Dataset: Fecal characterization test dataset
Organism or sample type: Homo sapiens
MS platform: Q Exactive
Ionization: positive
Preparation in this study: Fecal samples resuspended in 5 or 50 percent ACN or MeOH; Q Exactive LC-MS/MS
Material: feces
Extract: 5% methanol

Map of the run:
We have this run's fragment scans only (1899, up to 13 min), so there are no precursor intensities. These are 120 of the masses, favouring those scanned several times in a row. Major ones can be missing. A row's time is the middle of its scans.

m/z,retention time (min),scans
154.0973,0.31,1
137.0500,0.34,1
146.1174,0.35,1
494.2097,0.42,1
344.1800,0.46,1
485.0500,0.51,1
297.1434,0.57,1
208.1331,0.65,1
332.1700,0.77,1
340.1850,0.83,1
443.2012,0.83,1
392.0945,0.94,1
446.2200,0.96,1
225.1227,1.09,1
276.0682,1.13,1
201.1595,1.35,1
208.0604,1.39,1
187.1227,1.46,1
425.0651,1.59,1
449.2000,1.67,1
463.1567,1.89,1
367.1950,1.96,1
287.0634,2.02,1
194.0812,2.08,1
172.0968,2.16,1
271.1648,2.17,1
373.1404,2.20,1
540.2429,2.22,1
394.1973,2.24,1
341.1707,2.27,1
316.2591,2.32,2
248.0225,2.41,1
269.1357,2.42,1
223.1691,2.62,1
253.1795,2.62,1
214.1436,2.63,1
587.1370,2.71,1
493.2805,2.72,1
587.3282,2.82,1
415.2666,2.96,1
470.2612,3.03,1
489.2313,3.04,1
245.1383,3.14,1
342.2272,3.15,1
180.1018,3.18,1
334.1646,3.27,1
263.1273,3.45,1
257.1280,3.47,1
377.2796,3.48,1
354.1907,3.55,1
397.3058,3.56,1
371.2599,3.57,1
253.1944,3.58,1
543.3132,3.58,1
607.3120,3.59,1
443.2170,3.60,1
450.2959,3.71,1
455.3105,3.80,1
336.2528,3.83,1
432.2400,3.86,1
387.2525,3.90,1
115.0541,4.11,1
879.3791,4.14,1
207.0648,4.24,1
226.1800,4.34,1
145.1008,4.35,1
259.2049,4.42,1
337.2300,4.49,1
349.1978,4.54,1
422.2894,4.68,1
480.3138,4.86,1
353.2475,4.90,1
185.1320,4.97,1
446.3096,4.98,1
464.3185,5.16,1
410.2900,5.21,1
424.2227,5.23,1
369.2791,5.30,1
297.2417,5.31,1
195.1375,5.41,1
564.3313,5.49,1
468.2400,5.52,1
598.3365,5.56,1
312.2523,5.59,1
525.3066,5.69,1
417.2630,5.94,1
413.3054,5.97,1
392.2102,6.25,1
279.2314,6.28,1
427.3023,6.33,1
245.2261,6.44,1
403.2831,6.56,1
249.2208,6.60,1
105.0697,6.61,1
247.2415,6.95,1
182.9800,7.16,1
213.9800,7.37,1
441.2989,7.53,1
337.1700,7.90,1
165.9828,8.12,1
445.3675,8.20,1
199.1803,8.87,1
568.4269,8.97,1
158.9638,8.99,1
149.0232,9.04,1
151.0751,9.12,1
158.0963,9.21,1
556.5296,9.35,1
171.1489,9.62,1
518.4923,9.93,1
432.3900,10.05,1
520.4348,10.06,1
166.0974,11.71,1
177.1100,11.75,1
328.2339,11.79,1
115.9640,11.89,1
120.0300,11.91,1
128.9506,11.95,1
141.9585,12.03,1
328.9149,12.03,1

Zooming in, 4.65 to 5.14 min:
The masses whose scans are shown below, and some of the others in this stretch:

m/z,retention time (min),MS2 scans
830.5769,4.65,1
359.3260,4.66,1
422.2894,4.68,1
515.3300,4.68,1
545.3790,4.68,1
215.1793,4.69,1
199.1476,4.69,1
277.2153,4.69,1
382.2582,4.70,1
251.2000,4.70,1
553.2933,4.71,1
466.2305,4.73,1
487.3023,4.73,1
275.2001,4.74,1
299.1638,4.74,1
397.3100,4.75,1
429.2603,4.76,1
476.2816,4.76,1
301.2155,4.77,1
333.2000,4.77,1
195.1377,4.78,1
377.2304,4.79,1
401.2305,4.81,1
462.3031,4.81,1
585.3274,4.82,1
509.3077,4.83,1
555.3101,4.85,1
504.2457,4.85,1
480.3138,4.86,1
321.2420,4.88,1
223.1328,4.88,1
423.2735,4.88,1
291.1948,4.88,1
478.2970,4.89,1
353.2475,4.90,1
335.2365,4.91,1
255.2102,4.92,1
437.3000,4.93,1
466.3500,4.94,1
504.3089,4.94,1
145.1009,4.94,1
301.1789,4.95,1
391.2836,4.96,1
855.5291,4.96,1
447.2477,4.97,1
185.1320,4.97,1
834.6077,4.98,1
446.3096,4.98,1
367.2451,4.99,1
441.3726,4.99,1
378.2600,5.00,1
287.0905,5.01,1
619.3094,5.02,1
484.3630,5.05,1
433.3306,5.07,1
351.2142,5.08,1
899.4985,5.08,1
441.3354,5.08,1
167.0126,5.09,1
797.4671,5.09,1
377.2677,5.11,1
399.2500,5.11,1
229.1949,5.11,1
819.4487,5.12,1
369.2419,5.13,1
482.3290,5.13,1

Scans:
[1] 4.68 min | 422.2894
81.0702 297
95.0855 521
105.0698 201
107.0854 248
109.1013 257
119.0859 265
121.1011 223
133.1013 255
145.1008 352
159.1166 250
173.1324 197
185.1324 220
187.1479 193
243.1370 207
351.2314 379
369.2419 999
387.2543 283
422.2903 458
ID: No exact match. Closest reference: 12-Ketolithocholic acid, CC(CCC(=O)O)C1CCC2C3CCC4CC(O)CCC4(C)C3CC(=O)C12C ([M+NH4]+ 408.3108), shifted by +13.9793 (+O -H2). So [M+NH4]+ of C24H36O5. The link is tentative.
Peak assignments: 81.0702 C6H9+; 95.0855 C7H11+; 105.0698 C8H9+; 107.0854 C8H11+; 109.1013 C8H13+; 119.0859 C9H11+; 121.1011 C9H13+; 133.1013 C10H13+; 145.1008 C11H13+; 159.1166 C12H15+; 173.1324 C13H17+; 185.1324 C14H17+; 187.1479 C14H19+; 351.2314 C24H31O2+; 369.2419 C24H33O3+ (2 H2O + NH3 lost); 422.2903 C24H40NO5+ precursor

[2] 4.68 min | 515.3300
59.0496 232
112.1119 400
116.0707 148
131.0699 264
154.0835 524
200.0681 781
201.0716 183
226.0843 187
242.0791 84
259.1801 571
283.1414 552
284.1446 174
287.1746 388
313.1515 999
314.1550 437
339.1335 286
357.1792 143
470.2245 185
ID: By mass alone: 131.0699 C6H11O3+, 116.0707 C5H10NO2+, 112.1119 C7H14N+, 59.0496 C3H7O+. No confident formula. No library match.

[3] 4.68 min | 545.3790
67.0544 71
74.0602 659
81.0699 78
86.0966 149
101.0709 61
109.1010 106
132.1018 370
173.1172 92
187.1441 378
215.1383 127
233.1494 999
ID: Ion formula C28H53N2O8+; adduct and structure open. Confidence 0.95. Likely class: Carboxylic acids and derivatives.
Peak assignments: 67.0544 C5H7+; 74.0602 C3H8NO+; 81.0699 C6H9+; 86.0966 C5H12N+; 101.0709 C4H9N2O+; 109.1010 C8H13+; 132.1018 C6H14NO2+; 173.1172 C9H17O3+; 187.1441 C9H19N2O2+; 215.1383 C10H19N2O3+; 233.1494 C10H21N2O4+

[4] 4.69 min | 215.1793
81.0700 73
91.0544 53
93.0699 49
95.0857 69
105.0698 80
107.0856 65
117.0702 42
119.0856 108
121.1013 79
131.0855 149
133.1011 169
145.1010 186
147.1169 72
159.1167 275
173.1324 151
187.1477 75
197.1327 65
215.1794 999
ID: Ion formula C16H23+; adduct and structure open. Confidence 1.00.
Peak assignments: 81.0700 C6H9+; 91.0544 C7H7+; 93.0699 C7H9+; 95.0857 C7H11+; 105.0698 C8H9+; 107.0856 C8H11+; 117.0702 C9H9+ (C7H14 lost); 119.0856 C9H11+ (C7H12 lost); 121.1013 C9H13+ (C7H10 lost); 131.0855 C10H11+ (C6H12 lost); 133.1011 C10H13+ (C6H10 lost); 145.1010 C11H13+ (C5H10 lost); 147.1169 C11H15+ (C5H8 lost); 159.1167 C12H15+ (C4H8 lost); 173.1324 C13H17+ (C3H6 lost); 187.1477 C14H19+ (C2H4 lost); 215.1794 C16H23+ precursor

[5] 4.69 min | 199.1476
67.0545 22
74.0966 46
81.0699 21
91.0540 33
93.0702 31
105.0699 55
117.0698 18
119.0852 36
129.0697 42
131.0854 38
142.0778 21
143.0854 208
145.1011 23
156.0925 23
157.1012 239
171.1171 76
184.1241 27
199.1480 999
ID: Ion formula C15H19+; adduct and structure open. Confidence 1.00.
Peak assignments: 67.0545 C5H7+; 81.0699 C6H9+; 91.0540 C7H7+; 93.0702 C7H9+; 105.0699 C8H9+ (C7H10 lost); 117.0698 C9H9+ (C6H10 lost); 119.0852 C9H11+ (C6H8 lost); 129.0697 C10H9+ (C5H10 lost); 131.0854 C10H11+ (C5H8 lost); 143.0854 C11H11+ (C4H8 lost); 145.1011 C11H13+ (C4H6 lost); 157.1012 C12H13+ (C3H6 lost); 171.1171 C13H15+ (C2H4 lost); 184.1241 C14H16+•; 199.1480 C15H19+ precursor

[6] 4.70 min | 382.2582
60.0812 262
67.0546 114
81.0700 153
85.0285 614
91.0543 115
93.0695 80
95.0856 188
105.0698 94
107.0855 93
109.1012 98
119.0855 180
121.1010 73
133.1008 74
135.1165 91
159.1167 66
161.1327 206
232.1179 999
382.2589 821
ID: Lipid: CAR 14:3;O (C21H35NO5, [M+H]+).
Peak assignments: 60.0812 C3H10N+; 67.0546 C5H7+; 81.0700 C6H9+; 85.0285 C4H5O2+; 91.0543 C7H7+; 93.0695 C7H9+; 95.0856 C7H11+; 105.0698 C8H9+; 107.0855 C8H11+; 109.1012 C8H13+; 119.0855 C9H11+; 121.1010 C9H13+; 133.1008 C10H13+; 135.1165 C10H15+; 159.1167 C12H15+; 161.1327 C12H17+; 232.1179 C10H18NO5+; 382.2589 C21H36NO5+ precursor

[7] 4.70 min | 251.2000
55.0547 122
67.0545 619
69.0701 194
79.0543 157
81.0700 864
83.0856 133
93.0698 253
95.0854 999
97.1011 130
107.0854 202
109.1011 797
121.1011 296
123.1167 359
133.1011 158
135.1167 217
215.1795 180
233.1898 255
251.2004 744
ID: Ion formula C16H27O2+; adduct and structure open. Confidence 1.00. Likely class: Fatty Acyls.
Peak assignments: 55.0547 C4H7+; 67.0545 C5H7+; 69.0701 C5H9+; 79.0543 C6H7+; 81.0700 C6H9+; 83.0856 C6H11+; 93.0698 C7H9+; 95.0854 C7H11+; 97.1011 C7H13+; 107.0854 C8H11+; 109.1011 C8H13+; 121.1011 C9H13+; 123.1167 C9H15+; 133.1011 C10H13+; 135.1167 C10H15+; 215.1795 C16H23+ (2 H2O lost); 233.1898 C16H25O+ (H2O lost); 251.2004 C16H27O2+ precursor

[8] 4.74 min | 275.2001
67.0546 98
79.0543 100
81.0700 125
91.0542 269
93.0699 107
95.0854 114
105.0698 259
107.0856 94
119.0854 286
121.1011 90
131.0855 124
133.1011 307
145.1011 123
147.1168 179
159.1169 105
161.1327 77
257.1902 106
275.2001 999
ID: Ion formula C18H27O2+; adduct and structure open. Confidence 1.00.
Peak assignments: 67.0546 C5H7+; 79.0543 C6H7+; 81.0700 C6H9+; 91.0542 C7H7+; 93.0699 C7H9+; 95.0854 C7H11+; 105.0698 C8H9+; 107.0856 C8H11+; 119.0854 C9H11+; 121.1011 C9H13+; 131.0855 C10H11+; 133.1011 C10H13+; 145.1011 C11H13+; 147.1168 C11H15+; 159.1169 C12H15+; 161.1327 C12H17+; 257.1902 C18H25O+ (H2O lost); 275.2001 C18H27O2+ precursor

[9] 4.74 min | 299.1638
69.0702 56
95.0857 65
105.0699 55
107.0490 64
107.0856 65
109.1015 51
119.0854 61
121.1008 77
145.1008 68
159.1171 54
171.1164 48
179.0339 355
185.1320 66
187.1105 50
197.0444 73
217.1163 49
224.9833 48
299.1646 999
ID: Tentative composition C19H23O3+. Confidence 0.71.
Peak assignments: 69.0702 C5H9+; 95.0857 C7H11+; 105.0699 C8H9+; 107.0490 C7H7O+; 107.0856 C8H11+; 109.1015 C8H13+; 119.0854 C9H11+; 121.1008 C9H13+; 145.1008 C11H13+; 159.1171 C12H15+; 171.1164 C13H15+; 185.1320 C14H17+; 299.1646 C19H23O3+ precursor

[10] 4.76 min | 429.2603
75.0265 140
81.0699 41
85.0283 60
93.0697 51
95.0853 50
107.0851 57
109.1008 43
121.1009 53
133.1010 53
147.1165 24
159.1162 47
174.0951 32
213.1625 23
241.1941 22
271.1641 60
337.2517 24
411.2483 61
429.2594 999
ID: By mass alone: 159.1162 C12H15+, 147.1165 C11H15+, 133.1010 C10H13+, 121.1009 C9H13+, 109.1008 C8H13+, 107.0851 C8H11+, 95.0853 C7H11+, 93.0697 C7H9+, 85.0283 C4H5O2+, 81.0699 C6H9+. No confident formula. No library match.

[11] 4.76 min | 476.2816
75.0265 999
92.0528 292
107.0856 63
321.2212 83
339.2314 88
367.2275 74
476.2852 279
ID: C27H42NO4S+; most likely C27H41NO4S as [M+H]+. No structure assigned. Confidence 0.90. Likely class: Steroids and steroid derivatives.
Peak assignments: 75.0265 C3H7S+; 92.0528 C3H10NS+; 107.0856 C8H11+; 321.2212 C23H29O+; 339.2314 C23H31O2+; 367.2275 C24H31O3+; 476.2852 C27H42NO4S+ precursor
Structure candidates for C27H41NO4S [M+H]+, most likely first: CSCCNC(=O)CCC(C)C1CCC2C3CC(=O)C4CC(=O)CCC4(C)C3CC(=O)C12C (in silico), p=17%; CSCCNC(=O)CCC(C)C1CCC2C3C(=O)CC4CC(=O)CCC4(C)C3CC(=O)C12C (in silico), p=6%; not listed, p=77%

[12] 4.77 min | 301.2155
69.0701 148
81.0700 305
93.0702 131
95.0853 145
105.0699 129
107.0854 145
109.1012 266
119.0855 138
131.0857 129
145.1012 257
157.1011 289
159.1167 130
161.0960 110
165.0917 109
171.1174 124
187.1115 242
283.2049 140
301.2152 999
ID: Ion formula C20H29O2+; adduct and structure open. Confidence 0.99.
Peak assignments: 69.0701 C5H9+; 81.0700 C6H9+; 93.0702 C7H9+; 95.0853 C7H11+; 105.0699 C8H9+; 107.0854 C8H11+; 109.1012 C8H13+; 119.0855 C9H11+; 131.0857 C10H11+; 145.1012 C11H13+; 157.1011 C12H13+; 159.1167 C12H15+; 161.0960 C11H13O+; 165.0917 C10H13O2+; 171.1174 C13H15+; 187.1115 C13H15O+; 283.2049 C20H27O+ (H2O lost); 301.2152 C20H29O2+ precursor

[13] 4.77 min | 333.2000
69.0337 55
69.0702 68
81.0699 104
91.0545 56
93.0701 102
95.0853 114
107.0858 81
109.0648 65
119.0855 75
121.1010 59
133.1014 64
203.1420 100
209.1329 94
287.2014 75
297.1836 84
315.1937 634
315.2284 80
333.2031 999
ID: By mass alone: 133.1014 C10H13+, 121.1010 C9H13+, 119.0855 C9H11+, 109.0648 C7H9O+, 107.0858 C8H11+, 95.0853 C7H11+, 93.0701 C7H9+, 91.0545 C7H7+, 81.0699 C6H9+, 69.0702 C5H9+, 69.0337 C4H5O+. No confident formula. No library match.

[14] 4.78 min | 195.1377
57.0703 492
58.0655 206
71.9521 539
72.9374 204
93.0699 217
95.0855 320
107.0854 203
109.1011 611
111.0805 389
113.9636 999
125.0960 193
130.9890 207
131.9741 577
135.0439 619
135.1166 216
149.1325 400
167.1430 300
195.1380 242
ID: C12H19O2+; most likely C12H18O2 as [M+H]+. No structure assigned. Confidence 0.73.
Peak assignments: 57.0703 C4H9+; 93.0699 C7H9+; 95.0855 C7H11+; 107.0854 C8H11+ (C4H8O2 lost); 109.1011 C8H13+ (C4H6O2 lost); 111.0805 C7H11O+ (C5H8O lost); 125.0960 C8H13O+ (C4H6O lost); 135.1166 C10H15+ (C2H4O2 lost); 149.1325 C11H17+ (CH2O2 lost); 167.1430 C11H19O+ (CO lost); 195.1380 C12H19O2+ precursor

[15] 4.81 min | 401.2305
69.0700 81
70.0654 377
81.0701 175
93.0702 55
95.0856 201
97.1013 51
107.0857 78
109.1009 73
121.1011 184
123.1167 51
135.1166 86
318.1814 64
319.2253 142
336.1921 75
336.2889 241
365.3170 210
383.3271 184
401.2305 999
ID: By mass alone: 135.1166 C10H15+, 123.1167 C9H15+, 121.1011 C9H13+, 109.1009 C8H13+, 107.0857 C8H11+, 97.1013 C7H13+, 95.0856 C7H11+, 93.0702 C7H9+, 81.0701 C6H9+, 70.0654 C4H8N+, 69.0700 C5H9+. Commonly read as 70.0654 (proline immonium), though other structures fit. No confident formula. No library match.

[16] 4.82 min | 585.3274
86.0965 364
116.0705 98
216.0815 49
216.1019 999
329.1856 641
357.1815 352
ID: By mass alone: 116.0705 C5H10NO2+, 86.0965 C5H12N+. Commonly read as 86.0965 (leucine or isoleucine immonium), though other structures fit. No confident formula. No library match.

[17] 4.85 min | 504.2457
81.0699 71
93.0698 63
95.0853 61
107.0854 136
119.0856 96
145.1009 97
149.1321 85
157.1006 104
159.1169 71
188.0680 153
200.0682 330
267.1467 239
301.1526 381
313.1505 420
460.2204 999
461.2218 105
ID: By mass alone: 159.1169 C12H15+, 157.1006 C12H13+, 149.1321 C11H17+, 145.1009 C11H13+, 119.0856 C9H11+, 107.0854 C8H11+, 95.0853 C7H11+, 93.0698 C7H9+, 81.0699 C6H9+. No confident formula. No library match.

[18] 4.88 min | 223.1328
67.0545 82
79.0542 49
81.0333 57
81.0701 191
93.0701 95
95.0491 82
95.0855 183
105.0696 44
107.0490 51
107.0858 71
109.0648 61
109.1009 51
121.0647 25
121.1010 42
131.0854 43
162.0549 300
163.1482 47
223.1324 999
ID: C13H19O3+; most likely C13H18O3 as [M+H]+. No structure assigned. Confidence 0.74.
Peak assignments: 67.0545 C5H7+; 79.0542 C6H7+; 81.0333 C5H5O+; 81.0701 C6H9+; 93.0701 C7H9+; 95.0491 C6H7O+; 95.0855 C7H11+; 105.0696 C8H9+; 107.0490 C7H7O+; 107.0858 C8H11+; 109.0648 C7H9O+; 109.1009 C8H13+; 121.0647 C8H9O+; 121.1010 C9H13+; 131.0854 C10H11+ (C3H8O3 lost); 223.1324 C13H19O3+ precursor

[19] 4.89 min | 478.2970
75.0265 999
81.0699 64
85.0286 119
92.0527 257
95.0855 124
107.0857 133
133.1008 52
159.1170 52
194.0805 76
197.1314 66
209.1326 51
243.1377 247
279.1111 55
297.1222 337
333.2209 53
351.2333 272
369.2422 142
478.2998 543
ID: C27H44NO4S+; most likely C27H43NO4S as [M+H]+. No structure assigned. Confidence 0.88. Likely class: Steroids and steroid derivatives.
Peak assignments: 75.0265 C3H7S+; 81.0699 C6H9+; 85.0286 C4H5O2+; 92.0527 C3H10NS+; 95.0855 C7H11+; 107.0857 C8H11+; 133.1008 C10H13+; 159.1170 C12H15+; 194.0805 C10H12NO3+; 197.1314 C15H17+; 209.1326 C16H17+; 243.1377 C16H19O2+; 333.2209 C24H29O+; 369.2422 C24H33O3+; 478.2998 C27H44NO4S+ precursor
Structure candidates for C27H43NO4S [M+H]+, most likely first: CSCCNC(=O)CCC(C)C1CCC2C3C(=O)CC4CC(O)CCC4(C)C3CC(=O)C12C (in silico), p=14%; not listed, p=86%

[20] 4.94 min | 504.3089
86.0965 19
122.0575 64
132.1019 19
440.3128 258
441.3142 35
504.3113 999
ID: By mass alone: 132.1019 C6H14NO2+, 86.0965 C5H12N+. Tentative formulas, best first: C25H47NO7P+, score 0.11. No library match.

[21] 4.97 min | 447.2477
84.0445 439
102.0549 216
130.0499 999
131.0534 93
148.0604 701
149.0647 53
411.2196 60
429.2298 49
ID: By mass alone: 148.0604 C5H10NO4+, 130.0499 C5H8NO3+, 102.0549 C4H8NO2+, 84.0445 C4H6NO+. Commonly read as 84.0445 (glutamate or glutamine fragment), though other structures fit. Tentative formulas, best first: C24H35N2O6+, score 0.15. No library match.

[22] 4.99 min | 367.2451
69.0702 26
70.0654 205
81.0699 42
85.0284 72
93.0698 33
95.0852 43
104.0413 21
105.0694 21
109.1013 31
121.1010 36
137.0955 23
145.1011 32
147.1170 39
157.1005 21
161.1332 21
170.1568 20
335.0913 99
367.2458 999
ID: By mass alone: 157.1005 C12H13+, 147.1170 C11H15+, 145.1011 C11H13+, 121.1010 C9H13+, 109.1013 C8H13+, 105.0694 C8H9+, 95.0852 C7H11+, 93.0698 C7H9+, 85.0284 C4H5O2+, 81.0699 C6H9+, 70.0654 C4H8N+, 69.0702 C5H9+. Commonly read as 70.0654 (proline immonium), though other structures fit. No confident formula. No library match.

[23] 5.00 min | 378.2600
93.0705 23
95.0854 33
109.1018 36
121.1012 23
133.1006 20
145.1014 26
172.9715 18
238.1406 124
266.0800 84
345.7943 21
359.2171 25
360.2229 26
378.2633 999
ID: By mass alone: 145.1014 C11H13+, 133.1006 C10H13+, 121.1012 C9H13+, 95.0854 C7H11+. No confident formula. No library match.

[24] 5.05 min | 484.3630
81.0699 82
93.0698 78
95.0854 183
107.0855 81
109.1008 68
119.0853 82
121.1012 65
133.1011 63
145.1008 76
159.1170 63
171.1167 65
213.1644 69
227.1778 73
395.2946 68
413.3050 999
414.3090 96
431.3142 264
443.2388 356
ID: Likely CC(CCCC(CO)C(=O)O)C1CCC2C3C(O)CC4CC(O)CCC4(C)C3CC(O)C12C or a close isomer (C27H46O6, [M+NH4]+). Confidence 0.79.
Peak assignments: 81.0699 C6H9+; 93.0698 C7H9+; 95.0854 C7H11+; 107.0855 C8H11+; 109.1008 C8H13+; 119.0853 C9H11+; 121.1012 C9H13+; 133.1011 C10H13+; 145.1008 C11H13+; 159.1170 C12H15+; 171.1167 C13H15+; 213.1644 C16H21+; 395.2946 C27H39O2+; 413.3050 C27H41O3+; 431.3142 C27H43O4+ (2 H2O + NH3 lost)
Structure candidates for C27H46O6 [M+NH4]+, most likely first: CC(CCCC(CO)C(=O)O)C1CCC2C3C(O)CC4CC(O)CCC4(C)C3CC(O)C12C, p=8%; CC(CCC(O)C(C)C(=O)O)C1CCC2C3C(O)CC4CC(O)CCC4(C)C3CC(O)C12C, p=7%; CC(CCCC(C)C1CCC2C3C(O)CC4CC(O)CC(O)C4(C)C3CC(O)C12C)C(=O)O, p=3%; not listed, p=82%

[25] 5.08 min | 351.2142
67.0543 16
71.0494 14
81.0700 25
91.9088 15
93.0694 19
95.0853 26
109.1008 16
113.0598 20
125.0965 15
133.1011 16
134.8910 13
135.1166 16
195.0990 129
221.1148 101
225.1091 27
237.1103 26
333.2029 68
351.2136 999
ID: Tentative composition C18H32NaO5+. Confidence 0.53.
Peak assignments: 67.0543 C5H7+; 71.0494 C4H7O+; 81.0700 C6H9+; 93.0694 C7H9+; 95.0853 C7H11+; 109.1008 C8H13+; 113.0598 C6H9O2+; 125.0965 C8H13O+; 133.1011 C10H13+; 135.1166 C10H15+; 195.0990 C9H16NaO3+; 221.1148 C11H18NaO3+; 225.1091 C10H18NaO4+; 237.1103 C11H18NaO4+; 333.2029 C18H30NaO4+ (H2O lost); 351.2136 C18H32NaO5+ precursor

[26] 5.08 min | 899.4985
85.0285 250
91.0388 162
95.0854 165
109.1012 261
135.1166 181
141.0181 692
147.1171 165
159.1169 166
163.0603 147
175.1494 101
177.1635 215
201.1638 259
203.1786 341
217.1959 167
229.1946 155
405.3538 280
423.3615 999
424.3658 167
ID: C46H75O17+; most likely C46H74O17 as [M+H]+. No structure assigned. Confidence 0.82.
Peak assignments: 85.0285 C4H5O2+; 91.0388 C3H7O3+; 95.0854 C7H11+; 109.1012 C8H13+; 135.1166 C10H15+; 141.0181 C6H5O4+; 147.1171 C11H15+; 159.1169 C12H15+; 163.0603 C6H11O5+; 177.1635 C13H21+; 201.1638 C15H21+; 203.1786 C15H23+; 217.1959 C16H25+; 229.1946 C17H25+; 423.3615 C30H47O+

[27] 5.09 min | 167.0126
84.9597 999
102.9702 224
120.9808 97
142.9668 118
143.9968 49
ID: Reads as inorganic or metal-containing ion. Confidence 0.80.

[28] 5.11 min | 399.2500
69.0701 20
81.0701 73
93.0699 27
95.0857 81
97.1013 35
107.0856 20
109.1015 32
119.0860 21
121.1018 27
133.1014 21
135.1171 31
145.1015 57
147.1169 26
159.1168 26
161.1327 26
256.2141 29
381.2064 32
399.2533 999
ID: By mass alone: 161.1327 C12H17+, 159.1168 C12H15+, 147.1169 C11H15+, 145.1015 C11H13+, 135.1171 C10H15+, 133.1014 C10H13+, 119.0860 C9H11+, 109.1015 C8H13+, 107.0856 C8H11+, 97.1013 C7H13+, 95.0857 C7H11+, 93.0699 C7H9+, 81.0701 C6H9+, 69.0701 C5H9+. No confident formula. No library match.

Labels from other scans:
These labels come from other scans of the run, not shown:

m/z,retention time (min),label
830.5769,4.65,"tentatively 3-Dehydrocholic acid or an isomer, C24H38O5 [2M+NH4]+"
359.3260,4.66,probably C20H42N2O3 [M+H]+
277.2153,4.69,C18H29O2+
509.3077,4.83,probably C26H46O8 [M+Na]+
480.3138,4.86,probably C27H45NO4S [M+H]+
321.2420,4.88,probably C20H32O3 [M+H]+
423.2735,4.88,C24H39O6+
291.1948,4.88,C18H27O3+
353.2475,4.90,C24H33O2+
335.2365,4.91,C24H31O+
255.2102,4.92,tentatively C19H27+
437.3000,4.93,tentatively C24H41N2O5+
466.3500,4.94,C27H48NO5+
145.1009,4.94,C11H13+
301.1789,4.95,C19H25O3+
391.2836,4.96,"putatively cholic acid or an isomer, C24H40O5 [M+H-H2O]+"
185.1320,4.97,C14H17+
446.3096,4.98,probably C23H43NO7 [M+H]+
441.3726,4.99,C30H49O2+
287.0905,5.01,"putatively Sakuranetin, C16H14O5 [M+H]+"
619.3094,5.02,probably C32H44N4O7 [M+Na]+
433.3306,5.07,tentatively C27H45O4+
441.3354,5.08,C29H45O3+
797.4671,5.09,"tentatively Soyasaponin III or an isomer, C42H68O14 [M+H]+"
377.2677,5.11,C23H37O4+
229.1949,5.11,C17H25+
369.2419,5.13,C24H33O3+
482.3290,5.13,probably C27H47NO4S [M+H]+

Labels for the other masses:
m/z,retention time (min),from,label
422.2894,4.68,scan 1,probably C24H36O5 [M+NH4]+
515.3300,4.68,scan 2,unassigned
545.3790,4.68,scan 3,C28H53N2O8+
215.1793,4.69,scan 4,C16H23+
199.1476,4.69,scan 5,C15H19+
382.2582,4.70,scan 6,"CAR 14:3;O, C21H35NO5 [M+H]+"
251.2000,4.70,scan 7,C16H27O2+
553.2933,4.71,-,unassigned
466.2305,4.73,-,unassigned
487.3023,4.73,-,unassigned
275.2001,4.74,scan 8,C18H27O2+
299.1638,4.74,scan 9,tentatively C19H23O3+
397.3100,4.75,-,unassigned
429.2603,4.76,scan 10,unassigned
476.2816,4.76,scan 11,probably C27H41NO4S [M+H]+
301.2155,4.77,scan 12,C20H29O2+
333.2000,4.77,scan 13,unassigned
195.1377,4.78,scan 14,probably C12H18O2 [M+H]+
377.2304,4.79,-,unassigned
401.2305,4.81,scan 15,unassigned
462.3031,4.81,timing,probably [M+H-H2O]+ of the molecule that gives 480.3138 (C27H45NO4S)
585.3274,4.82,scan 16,unassigned
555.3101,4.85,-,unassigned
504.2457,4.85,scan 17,unassigned
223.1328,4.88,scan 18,probably C13H18O3 [M+H]+
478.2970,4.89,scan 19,probably C27H43NO4S [M+H]+
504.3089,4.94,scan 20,unassigned
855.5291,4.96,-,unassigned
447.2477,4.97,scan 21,unassigned
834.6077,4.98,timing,probably [2M+NH4]+ of the molecule that gives 391.2836 (putatively cholic acid or an isomer)
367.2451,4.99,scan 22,unassigned
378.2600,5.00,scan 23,unassigned
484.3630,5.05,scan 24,"likely CC(CCCC(CO)C(=O)O)C1CCC2C3C(O)CC4CC(O)CCC4(C)C3CC(O)C12C or an isomer, C27H46O6 [M+NH4]+"
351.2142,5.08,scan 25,tentatively C18H32NaO5+
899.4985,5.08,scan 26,probably C46H74O17 [M+H]+
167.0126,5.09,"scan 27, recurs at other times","probably an inorganic or metal-containing ion (perhaps background, or a peak's tail)"
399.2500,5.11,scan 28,unassigned
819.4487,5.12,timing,probably [M+Na]+ of the molecule that gives 797.4671 (tentatively Soyasaponin III or an isomer)

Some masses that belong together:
- At 4.86 min, 2 masses probably come from one molecule, C27H45NO4S: 480.3138 [M+H]+ and 462.3031 [M+H-H2O]+.
- At 4.96 min, 2 masses probably come from one molecule, putatively cholic acid or an isomer (C24H40O5): 391.2836 [M+H-H2O]+ and 834.6077 [2M+NH4]+.
- At 5.09 min, 2 masses probably come from one molecule, tentatively Soyasaponin III or an isomer (C42H68O14): 797.4671 [M+H]+ and 819.4487 [M+Na]+.